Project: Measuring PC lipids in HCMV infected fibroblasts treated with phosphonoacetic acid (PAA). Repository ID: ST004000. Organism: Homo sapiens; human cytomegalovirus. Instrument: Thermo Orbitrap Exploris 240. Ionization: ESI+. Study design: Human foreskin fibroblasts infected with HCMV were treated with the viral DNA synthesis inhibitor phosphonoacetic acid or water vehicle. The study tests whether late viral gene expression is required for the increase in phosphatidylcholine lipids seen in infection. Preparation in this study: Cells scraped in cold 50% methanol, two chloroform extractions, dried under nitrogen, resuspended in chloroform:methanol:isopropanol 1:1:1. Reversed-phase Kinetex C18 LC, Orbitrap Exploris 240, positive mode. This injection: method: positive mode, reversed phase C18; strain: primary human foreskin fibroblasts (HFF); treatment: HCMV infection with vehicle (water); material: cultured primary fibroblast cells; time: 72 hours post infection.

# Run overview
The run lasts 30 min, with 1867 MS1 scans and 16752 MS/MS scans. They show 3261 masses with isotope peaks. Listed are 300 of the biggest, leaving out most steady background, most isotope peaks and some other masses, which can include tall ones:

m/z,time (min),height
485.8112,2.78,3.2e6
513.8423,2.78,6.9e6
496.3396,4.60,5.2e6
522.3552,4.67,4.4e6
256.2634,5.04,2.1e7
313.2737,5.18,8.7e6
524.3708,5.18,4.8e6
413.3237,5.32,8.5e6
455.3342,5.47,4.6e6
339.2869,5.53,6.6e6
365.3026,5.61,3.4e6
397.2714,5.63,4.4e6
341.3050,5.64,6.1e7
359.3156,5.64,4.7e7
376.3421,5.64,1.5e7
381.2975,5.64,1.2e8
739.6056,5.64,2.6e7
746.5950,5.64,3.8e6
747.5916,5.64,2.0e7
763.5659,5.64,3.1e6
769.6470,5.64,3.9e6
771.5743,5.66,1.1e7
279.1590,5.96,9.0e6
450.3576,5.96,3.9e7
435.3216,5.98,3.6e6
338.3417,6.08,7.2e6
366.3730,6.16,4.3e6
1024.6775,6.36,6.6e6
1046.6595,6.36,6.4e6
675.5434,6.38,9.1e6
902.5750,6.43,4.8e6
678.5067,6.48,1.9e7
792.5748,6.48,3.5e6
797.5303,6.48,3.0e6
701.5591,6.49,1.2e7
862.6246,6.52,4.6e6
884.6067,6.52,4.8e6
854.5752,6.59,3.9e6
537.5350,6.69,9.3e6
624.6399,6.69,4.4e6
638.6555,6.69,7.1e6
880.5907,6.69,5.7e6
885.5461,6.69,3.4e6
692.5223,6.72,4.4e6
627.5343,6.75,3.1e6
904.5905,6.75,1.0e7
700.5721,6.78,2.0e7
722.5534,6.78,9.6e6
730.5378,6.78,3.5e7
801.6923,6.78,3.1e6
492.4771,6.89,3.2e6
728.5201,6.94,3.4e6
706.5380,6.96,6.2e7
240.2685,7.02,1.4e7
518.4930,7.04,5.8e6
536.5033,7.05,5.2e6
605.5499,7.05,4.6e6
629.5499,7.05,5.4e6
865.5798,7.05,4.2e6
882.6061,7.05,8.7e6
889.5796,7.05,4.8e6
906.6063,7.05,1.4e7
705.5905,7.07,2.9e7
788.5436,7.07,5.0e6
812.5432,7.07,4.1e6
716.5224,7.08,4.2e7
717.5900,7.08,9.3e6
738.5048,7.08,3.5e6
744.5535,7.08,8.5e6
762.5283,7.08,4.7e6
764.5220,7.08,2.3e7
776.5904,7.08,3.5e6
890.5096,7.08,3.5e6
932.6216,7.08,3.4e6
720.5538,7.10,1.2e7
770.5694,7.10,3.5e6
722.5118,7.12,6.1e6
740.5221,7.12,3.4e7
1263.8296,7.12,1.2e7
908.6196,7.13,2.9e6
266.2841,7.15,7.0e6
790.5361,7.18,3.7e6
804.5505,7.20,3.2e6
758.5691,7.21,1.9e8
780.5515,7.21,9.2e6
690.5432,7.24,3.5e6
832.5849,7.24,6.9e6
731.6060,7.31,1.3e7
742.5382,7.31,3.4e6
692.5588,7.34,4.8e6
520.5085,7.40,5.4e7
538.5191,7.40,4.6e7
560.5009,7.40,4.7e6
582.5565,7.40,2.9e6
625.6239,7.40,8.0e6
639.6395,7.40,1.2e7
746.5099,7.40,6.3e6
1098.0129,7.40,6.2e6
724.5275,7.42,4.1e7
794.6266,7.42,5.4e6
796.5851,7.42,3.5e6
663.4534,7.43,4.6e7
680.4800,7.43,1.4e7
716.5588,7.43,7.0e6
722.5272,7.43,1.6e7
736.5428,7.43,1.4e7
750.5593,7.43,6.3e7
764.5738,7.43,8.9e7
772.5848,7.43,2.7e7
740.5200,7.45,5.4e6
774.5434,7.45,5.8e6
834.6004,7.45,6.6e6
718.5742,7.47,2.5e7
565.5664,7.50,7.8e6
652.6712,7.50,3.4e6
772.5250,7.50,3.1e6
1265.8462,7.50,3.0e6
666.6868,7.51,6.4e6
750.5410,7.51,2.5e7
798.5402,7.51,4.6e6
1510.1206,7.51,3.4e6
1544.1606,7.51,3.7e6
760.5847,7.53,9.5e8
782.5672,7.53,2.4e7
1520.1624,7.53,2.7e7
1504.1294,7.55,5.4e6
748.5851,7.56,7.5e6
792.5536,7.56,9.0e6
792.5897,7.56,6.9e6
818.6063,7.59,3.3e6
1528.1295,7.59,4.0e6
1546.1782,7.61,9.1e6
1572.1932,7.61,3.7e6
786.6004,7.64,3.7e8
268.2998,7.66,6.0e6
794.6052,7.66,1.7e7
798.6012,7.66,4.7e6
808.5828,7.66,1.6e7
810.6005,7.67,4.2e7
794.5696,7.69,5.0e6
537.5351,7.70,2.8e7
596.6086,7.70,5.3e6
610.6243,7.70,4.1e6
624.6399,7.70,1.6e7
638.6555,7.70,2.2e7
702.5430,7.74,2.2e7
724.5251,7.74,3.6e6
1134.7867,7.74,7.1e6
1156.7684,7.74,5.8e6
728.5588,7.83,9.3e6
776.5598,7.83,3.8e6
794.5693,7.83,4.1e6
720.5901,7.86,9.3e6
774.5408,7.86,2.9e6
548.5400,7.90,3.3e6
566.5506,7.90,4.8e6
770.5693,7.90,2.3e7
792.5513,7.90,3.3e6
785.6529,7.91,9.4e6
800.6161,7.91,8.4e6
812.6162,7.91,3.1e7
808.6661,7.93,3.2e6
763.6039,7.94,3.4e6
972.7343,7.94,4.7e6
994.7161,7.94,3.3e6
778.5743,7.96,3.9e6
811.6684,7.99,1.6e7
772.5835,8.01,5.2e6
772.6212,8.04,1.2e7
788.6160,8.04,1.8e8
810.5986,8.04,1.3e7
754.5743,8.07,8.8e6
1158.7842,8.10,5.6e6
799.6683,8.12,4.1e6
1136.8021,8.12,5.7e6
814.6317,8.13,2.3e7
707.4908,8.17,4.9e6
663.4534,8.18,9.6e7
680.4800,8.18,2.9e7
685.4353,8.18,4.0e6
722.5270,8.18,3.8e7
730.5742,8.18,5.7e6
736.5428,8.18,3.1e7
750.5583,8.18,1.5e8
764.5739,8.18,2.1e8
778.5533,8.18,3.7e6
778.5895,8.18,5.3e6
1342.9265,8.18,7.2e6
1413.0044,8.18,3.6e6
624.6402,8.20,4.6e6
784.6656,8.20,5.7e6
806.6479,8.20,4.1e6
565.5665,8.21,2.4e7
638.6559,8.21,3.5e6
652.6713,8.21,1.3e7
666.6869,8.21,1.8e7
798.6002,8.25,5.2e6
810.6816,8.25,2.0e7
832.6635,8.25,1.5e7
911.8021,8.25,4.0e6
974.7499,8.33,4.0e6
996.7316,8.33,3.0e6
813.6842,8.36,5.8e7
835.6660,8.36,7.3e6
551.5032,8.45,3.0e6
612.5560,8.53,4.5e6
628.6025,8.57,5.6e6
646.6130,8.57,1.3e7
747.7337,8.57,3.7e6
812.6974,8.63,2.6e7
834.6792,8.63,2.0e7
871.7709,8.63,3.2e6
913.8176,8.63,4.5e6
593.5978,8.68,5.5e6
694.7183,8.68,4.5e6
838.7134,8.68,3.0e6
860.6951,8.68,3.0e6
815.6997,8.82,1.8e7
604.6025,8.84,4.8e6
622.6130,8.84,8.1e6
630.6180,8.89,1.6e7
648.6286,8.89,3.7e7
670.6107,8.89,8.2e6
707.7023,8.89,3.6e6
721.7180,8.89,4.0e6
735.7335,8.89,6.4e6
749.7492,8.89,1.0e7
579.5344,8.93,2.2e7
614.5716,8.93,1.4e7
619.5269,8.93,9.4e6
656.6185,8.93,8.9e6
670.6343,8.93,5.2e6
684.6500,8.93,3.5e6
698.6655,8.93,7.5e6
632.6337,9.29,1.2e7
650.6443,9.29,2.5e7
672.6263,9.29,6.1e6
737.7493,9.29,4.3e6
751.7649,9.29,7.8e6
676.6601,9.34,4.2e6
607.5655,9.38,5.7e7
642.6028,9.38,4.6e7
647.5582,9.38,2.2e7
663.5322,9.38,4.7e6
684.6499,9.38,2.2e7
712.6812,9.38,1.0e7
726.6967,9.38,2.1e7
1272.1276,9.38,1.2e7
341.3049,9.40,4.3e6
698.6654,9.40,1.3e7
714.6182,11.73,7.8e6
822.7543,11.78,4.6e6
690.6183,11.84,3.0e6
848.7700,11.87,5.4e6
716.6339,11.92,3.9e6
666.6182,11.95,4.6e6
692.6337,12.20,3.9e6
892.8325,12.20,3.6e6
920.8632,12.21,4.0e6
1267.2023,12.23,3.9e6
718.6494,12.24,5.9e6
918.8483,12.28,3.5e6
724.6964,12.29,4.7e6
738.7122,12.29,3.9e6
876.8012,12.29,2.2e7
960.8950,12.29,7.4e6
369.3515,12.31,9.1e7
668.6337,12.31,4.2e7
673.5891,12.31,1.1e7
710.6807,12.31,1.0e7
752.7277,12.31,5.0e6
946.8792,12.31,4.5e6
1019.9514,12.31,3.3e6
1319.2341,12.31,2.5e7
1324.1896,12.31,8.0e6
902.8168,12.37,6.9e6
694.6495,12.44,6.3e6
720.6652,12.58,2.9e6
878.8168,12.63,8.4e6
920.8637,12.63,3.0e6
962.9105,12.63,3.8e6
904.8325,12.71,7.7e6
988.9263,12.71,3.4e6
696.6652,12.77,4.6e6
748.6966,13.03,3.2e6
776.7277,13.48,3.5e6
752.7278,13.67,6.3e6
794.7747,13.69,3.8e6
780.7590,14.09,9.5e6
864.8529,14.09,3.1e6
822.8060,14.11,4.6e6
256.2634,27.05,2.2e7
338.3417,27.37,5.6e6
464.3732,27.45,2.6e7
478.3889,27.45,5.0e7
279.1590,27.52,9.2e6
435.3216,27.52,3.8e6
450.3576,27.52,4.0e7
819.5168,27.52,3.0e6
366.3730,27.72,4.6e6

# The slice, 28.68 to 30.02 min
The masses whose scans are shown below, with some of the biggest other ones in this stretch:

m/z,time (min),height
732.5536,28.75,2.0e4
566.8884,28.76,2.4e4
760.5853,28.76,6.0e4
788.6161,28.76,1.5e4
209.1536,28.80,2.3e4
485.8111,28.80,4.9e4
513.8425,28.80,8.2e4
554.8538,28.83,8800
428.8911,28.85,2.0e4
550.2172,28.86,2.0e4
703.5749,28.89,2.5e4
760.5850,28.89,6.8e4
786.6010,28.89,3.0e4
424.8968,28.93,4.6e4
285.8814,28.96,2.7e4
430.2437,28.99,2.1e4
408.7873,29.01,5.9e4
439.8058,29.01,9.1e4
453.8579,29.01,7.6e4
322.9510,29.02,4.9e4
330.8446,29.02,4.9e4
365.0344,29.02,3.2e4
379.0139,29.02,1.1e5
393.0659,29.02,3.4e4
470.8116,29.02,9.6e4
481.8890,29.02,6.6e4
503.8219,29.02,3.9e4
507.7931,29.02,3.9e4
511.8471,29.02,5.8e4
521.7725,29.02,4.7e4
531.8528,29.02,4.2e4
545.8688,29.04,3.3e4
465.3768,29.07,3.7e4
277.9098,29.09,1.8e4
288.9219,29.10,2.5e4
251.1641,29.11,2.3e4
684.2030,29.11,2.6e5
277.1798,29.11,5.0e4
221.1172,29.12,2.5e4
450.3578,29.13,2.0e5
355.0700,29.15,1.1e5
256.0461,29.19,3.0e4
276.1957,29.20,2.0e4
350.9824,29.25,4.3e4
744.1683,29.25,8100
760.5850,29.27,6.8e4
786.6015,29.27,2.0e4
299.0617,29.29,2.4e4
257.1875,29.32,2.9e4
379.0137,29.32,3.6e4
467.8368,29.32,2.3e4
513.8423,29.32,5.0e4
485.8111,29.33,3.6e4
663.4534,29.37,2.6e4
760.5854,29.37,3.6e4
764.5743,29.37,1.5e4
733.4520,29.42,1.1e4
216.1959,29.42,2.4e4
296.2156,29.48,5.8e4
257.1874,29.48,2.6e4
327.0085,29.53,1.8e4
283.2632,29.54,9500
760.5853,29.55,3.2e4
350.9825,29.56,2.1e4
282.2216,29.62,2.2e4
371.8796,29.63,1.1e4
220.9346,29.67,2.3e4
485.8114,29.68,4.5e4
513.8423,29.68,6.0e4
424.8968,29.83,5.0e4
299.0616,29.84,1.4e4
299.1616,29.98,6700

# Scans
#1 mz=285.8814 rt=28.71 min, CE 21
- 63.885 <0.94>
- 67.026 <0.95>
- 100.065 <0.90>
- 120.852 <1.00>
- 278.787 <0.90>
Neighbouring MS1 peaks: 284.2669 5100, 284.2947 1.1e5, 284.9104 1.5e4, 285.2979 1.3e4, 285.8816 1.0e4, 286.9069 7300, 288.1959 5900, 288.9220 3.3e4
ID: Reads as inorganic or metal-containing ion. Estimated probability 0.65. The spectrum may be mixed.

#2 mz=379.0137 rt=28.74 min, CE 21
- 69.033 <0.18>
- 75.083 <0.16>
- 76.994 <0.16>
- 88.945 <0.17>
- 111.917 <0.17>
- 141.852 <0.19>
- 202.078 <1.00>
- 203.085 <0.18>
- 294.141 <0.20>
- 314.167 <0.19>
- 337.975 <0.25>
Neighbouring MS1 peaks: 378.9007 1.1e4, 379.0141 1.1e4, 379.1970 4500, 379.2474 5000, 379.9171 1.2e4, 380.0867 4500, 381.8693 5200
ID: Reads as inorganic or metal-containing ion. A better scan would help confirm this. Estimated probability 0.78. The spectrum may be mixed.

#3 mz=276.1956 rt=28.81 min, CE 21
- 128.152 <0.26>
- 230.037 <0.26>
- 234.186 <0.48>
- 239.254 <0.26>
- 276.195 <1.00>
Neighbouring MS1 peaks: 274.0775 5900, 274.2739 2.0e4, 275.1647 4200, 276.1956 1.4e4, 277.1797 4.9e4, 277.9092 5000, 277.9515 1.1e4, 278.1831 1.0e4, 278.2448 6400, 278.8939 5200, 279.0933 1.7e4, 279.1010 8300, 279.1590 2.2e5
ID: Best ion formula, uncertain: C17H26NO2+.

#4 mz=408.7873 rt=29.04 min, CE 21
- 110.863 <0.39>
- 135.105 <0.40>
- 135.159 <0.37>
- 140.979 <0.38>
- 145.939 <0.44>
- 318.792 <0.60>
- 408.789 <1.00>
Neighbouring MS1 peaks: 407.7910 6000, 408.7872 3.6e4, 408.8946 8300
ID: Reads as inorganic or metal-containing ion. Estimated probability 0.65.

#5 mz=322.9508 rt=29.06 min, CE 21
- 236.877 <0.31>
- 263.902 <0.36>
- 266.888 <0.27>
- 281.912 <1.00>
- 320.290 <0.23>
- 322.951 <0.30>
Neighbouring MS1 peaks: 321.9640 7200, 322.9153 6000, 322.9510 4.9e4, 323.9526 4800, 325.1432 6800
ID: Reads as inorganic or metal-containing ion. Estimated probability 0.65.

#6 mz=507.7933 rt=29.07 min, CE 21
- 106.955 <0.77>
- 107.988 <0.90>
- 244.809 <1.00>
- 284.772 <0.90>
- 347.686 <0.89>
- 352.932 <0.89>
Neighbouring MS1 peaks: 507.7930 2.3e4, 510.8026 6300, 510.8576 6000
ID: Reads as inorganic or metal-containing ion. Estimated probability 0.65.

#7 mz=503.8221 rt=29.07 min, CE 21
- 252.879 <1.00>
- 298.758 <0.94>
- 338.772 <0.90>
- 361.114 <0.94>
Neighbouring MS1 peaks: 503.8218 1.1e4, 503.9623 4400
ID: Reads as inorganic or metal-containing ion. Estimated probability 0.65.

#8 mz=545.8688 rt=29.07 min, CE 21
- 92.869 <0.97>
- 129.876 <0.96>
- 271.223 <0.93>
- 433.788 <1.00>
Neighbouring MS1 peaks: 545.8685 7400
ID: Reads as inorganic or metal-containing ion. Estimated probability 0.65.

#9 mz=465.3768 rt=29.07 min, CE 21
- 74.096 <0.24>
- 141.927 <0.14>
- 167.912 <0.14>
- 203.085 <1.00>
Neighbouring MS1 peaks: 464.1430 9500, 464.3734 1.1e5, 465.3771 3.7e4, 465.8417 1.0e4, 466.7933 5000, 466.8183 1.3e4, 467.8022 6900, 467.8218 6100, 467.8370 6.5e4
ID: Best ion formula, uncertain: C28H50NO4+. The selected precursor is its M+1 isotope peak.

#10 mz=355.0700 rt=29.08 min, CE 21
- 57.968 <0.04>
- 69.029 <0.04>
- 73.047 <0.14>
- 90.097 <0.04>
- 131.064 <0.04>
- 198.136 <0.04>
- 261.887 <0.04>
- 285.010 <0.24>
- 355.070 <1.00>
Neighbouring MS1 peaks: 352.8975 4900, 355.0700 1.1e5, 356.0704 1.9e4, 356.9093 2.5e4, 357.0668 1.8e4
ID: Reads as siloxane background ion. A better scan would help confirm this. Estimated probability 0.93.

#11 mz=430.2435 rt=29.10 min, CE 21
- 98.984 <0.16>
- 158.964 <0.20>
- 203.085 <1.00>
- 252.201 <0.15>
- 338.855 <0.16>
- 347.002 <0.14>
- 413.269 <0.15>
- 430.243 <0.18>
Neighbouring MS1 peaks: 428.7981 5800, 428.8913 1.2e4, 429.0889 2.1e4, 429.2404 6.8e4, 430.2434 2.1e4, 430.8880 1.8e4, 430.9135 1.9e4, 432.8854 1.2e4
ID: Tentative formulas, best first: C21H36NO8+, score 0.10. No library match. The spectrum may be mixed.

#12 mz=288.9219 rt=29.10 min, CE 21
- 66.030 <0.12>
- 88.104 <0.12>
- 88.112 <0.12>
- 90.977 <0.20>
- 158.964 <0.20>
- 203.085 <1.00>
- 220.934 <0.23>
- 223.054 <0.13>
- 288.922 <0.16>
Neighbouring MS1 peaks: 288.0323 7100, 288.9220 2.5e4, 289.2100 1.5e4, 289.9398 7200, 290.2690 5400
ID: Reads as inorganic or metal-containing ion. Estimated probability 0.80.

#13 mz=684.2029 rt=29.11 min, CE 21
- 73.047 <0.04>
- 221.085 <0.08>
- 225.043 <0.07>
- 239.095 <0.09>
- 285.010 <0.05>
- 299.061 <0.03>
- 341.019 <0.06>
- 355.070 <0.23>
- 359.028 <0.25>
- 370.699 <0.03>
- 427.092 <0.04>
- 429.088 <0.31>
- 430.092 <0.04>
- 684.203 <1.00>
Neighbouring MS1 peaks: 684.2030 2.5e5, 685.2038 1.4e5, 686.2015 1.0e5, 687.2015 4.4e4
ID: Reads as siloxane background ion. Estimated probability 0.95.

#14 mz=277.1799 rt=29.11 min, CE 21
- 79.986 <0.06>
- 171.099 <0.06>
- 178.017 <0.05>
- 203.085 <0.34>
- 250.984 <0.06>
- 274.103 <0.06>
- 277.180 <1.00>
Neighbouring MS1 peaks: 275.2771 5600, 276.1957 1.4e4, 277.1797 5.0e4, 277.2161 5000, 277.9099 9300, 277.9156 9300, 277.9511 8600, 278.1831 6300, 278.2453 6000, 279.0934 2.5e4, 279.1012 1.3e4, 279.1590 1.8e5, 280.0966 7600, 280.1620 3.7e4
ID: Best ion formula, uncertain: C17H25O3+. A better scan would help confirm this.

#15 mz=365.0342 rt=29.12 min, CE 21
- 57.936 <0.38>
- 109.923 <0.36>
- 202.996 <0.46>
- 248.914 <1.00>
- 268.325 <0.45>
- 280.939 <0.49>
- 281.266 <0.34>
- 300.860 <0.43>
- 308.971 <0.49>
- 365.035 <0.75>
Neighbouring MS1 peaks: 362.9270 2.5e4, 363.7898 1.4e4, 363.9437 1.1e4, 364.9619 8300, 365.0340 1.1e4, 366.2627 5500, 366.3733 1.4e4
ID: Reads as inorganic or metal-containing ion. Estimated probability 0.65.

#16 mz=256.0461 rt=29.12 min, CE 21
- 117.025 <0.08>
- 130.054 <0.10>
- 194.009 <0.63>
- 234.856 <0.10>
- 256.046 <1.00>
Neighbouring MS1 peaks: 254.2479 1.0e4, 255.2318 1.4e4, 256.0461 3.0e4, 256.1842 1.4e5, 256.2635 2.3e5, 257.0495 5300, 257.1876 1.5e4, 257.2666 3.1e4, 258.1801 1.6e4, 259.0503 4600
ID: Best ion formula, uncertain: C11H14NO2S2+. A better scan would help confirm this. Estimated probability 0.85. The spectrum may be mixed.
Peak formulas, by exact mass: 194.009: C9H8NS2+ (loss of C2H6O2) | 256.046: C11H14NO2S2+ (precursor)

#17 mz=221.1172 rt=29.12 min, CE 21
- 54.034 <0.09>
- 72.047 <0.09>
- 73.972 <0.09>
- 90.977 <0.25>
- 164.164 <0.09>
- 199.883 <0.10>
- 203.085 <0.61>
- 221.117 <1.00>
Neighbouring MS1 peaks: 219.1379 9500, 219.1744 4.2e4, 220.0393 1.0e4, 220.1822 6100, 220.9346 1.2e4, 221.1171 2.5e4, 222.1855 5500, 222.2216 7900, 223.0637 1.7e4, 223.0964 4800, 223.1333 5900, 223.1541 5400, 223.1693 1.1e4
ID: Best ion formula, uncertain: C13H17O3+. Possibly formed in the source.

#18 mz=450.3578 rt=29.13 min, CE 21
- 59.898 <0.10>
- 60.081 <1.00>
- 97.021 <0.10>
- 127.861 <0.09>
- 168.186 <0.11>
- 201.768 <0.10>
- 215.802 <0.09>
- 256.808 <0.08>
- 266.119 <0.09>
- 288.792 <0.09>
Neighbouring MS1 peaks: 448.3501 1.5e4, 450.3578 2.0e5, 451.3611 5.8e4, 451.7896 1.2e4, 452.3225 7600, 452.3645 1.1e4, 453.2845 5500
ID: Best ion formula, uncertain: C27H48NO4+. Estimated probability 0.85.
Peak formulas, by exact mass: 60.081: C3H10N+

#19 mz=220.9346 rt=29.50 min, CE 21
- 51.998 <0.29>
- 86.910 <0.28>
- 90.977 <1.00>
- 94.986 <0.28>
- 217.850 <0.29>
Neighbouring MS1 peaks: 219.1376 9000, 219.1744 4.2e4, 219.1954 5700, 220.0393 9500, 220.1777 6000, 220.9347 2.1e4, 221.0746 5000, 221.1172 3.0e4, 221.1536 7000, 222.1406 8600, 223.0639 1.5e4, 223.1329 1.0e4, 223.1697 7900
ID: Reads as inorganic or metal-containing ion. Estimated probability 0.65. The spectrum may be mixed.

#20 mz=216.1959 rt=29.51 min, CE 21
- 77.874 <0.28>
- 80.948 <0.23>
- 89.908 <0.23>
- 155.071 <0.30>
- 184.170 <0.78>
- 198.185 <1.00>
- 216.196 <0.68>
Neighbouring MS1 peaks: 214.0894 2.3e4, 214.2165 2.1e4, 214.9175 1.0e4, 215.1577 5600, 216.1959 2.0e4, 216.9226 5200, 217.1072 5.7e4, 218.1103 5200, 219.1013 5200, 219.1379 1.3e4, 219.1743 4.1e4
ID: C12H26NO2+; most likely C12H25NO2 as [M+H]+. No structure assigned. A better scan would help confirm this. Estimated probability 0.77.
Peak formulas, by exact mass: 184.170: C11H22NO+ (loss of CH4O) | 198.185: C12H24NO+ (loss of H2O) | 216.196: C12H26NO2+ (precursor)

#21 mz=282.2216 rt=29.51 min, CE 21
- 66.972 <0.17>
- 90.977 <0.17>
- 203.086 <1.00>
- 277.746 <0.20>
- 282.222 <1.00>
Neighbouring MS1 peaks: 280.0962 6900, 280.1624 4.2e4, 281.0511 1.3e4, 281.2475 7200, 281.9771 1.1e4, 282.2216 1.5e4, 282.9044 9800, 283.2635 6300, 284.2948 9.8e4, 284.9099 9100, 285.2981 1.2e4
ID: Best ion formula, uncertain: C20H28N+. Much of the strong signal is not assigned to this ion. The spectrum may be mixed.

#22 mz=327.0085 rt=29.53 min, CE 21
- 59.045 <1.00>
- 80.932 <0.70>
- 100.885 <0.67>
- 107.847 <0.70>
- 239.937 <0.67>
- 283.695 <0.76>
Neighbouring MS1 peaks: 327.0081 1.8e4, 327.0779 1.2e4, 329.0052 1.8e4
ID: Reads as inorganic or metal-containing ion. Estimated probability 0.65.

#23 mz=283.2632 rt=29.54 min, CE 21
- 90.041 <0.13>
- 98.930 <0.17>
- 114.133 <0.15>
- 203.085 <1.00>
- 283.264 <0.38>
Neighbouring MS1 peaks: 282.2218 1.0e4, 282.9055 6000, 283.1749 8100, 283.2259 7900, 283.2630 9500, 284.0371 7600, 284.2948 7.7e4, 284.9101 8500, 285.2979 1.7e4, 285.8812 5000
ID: Best ion formula, uncertain: C18H35O2+. Much of the strong signal is not assigned to this ion. The spectrum may be mixed.

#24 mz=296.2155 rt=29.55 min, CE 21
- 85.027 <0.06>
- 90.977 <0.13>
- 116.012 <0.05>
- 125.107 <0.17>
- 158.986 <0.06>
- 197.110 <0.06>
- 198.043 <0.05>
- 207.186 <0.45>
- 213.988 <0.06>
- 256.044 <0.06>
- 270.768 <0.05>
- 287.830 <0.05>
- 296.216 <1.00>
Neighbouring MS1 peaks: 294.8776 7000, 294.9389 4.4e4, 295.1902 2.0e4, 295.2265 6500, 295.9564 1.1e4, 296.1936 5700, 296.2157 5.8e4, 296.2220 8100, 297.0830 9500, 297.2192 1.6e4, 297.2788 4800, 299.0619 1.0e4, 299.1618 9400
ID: Tentative formulas, best first: C16H30N3S+, score 0.20. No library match.

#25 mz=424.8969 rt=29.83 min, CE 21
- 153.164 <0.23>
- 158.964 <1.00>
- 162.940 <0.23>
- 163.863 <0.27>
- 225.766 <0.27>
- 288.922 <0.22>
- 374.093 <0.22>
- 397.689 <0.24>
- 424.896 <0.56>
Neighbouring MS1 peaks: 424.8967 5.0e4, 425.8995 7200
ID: Reads as inorganic or metal-containing ion. Estimated probability 0.65.

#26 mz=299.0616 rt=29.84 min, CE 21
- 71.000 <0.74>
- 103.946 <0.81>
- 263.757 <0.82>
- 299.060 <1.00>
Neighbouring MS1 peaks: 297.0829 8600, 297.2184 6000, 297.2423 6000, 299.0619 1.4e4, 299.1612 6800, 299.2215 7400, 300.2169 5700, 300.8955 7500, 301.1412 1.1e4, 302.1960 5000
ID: Best ion formula, uncertain: C20H12OP+. Possibly formed in the source.

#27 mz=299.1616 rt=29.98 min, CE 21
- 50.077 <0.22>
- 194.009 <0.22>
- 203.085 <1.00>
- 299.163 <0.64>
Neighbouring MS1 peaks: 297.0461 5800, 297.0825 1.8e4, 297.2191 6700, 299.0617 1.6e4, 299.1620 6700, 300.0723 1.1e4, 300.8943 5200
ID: Best ion formula, uncertain: C17H24NaO3+. Another ion of the same compound would help confirm this. The spectrum may be mixed.

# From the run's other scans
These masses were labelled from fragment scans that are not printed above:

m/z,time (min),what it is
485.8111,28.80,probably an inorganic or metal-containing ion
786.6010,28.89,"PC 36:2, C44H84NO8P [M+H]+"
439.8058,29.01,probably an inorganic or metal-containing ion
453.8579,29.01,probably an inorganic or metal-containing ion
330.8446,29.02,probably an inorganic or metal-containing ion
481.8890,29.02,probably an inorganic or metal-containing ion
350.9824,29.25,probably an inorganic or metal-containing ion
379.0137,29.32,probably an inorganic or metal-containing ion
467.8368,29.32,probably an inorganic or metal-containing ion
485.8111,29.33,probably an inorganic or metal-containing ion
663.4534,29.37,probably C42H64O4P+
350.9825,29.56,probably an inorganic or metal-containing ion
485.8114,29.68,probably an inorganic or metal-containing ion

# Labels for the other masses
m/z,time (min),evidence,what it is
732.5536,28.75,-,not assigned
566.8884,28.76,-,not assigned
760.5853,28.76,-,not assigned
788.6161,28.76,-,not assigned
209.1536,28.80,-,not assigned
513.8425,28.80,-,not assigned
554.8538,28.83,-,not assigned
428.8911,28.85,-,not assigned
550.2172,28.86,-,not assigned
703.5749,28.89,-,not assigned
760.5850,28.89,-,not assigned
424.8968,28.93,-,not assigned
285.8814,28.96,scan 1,probably an inorganic or metal-containing ion
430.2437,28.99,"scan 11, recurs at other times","not assigned (perhaps background, or a peak's tail)"
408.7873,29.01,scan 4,probably an inorganic or metal-containing ion
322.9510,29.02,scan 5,probably an inorganic or metal-containing ion
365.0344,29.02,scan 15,probably an inorganic or metal-containing ion
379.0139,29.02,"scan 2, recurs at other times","probably an inorganic or metal-containing ion (perhaps background, or a peak's tail)"
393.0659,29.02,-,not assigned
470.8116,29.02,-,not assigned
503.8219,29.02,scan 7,probably an inorganic or metal-containing ion
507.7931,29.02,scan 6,probably an inorganic or metal-containing ion
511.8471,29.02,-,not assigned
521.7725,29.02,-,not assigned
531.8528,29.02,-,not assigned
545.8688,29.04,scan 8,probably an inorganic or metal-containing ion
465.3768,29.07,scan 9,perhaps an isotope peak of C28H50NO4+
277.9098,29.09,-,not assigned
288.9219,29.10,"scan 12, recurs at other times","probably an inorganic or metal-containing ion (perhaps background, or a peak's tail)"
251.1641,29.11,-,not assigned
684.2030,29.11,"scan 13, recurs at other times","probably a siloxane background ion (perhaps background, or a peak's tail)"
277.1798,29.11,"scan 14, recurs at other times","tentatively C17H25O3+ (perhaps background, or a peak's tail)"
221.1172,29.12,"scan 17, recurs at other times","tentatively C13H17O3+ (perhaps background, or a peak's tail)"
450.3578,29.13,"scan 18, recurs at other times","tentatively C27H48NO4+ (perhaps background, or a peak's tail)"
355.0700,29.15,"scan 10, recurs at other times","probably a siloxane background ion (perhaps background, or a peak's tail)"
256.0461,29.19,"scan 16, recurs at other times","tentatively C11H14NO2S2+ (the spectrum may be mixed) (perhaps background, or a peak's tail)"
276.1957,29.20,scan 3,tentatively C17H26NO2+
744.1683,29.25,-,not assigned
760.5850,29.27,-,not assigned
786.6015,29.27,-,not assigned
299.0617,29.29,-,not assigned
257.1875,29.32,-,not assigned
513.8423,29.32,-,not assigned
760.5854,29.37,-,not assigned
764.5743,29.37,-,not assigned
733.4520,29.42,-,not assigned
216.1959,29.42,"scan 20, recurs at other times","probably C12H25NO2 [M+H]+ (perhaps background, or a peak's tail)"
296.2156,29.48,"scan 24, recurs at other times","not assigned (perhaps background, or a peak's tail)"
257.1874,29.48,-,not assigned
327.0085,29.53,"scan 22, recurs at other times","probably an inorganic or metal-containing ion (perhaps background, or a peak's tail)"
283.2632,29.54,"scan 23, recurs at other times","tentatively C18H35O2+ (the spectrum may be mixed) (perhaps background, or a peak's tail)"
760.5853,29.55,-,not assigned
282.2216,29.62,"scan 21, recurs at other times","tentatively C20H28N+ (the spectrum may be mixed) (perhaps background, or a peak's tail)"
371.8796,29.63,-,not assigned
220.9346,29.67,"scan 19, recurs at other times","probably an inorganic or metal-containing ion (perhaps background, or a peak's tail)"
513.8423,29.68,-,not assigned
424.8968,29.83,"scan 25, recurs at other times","probably an inorganic or metal-containing ion (perhaps background, or a peak's tail)"
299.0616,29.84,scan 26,tentatively C20H12OP+
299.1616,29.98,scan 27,tentatively C17H24NaO3+ (the spectrum may be mixed)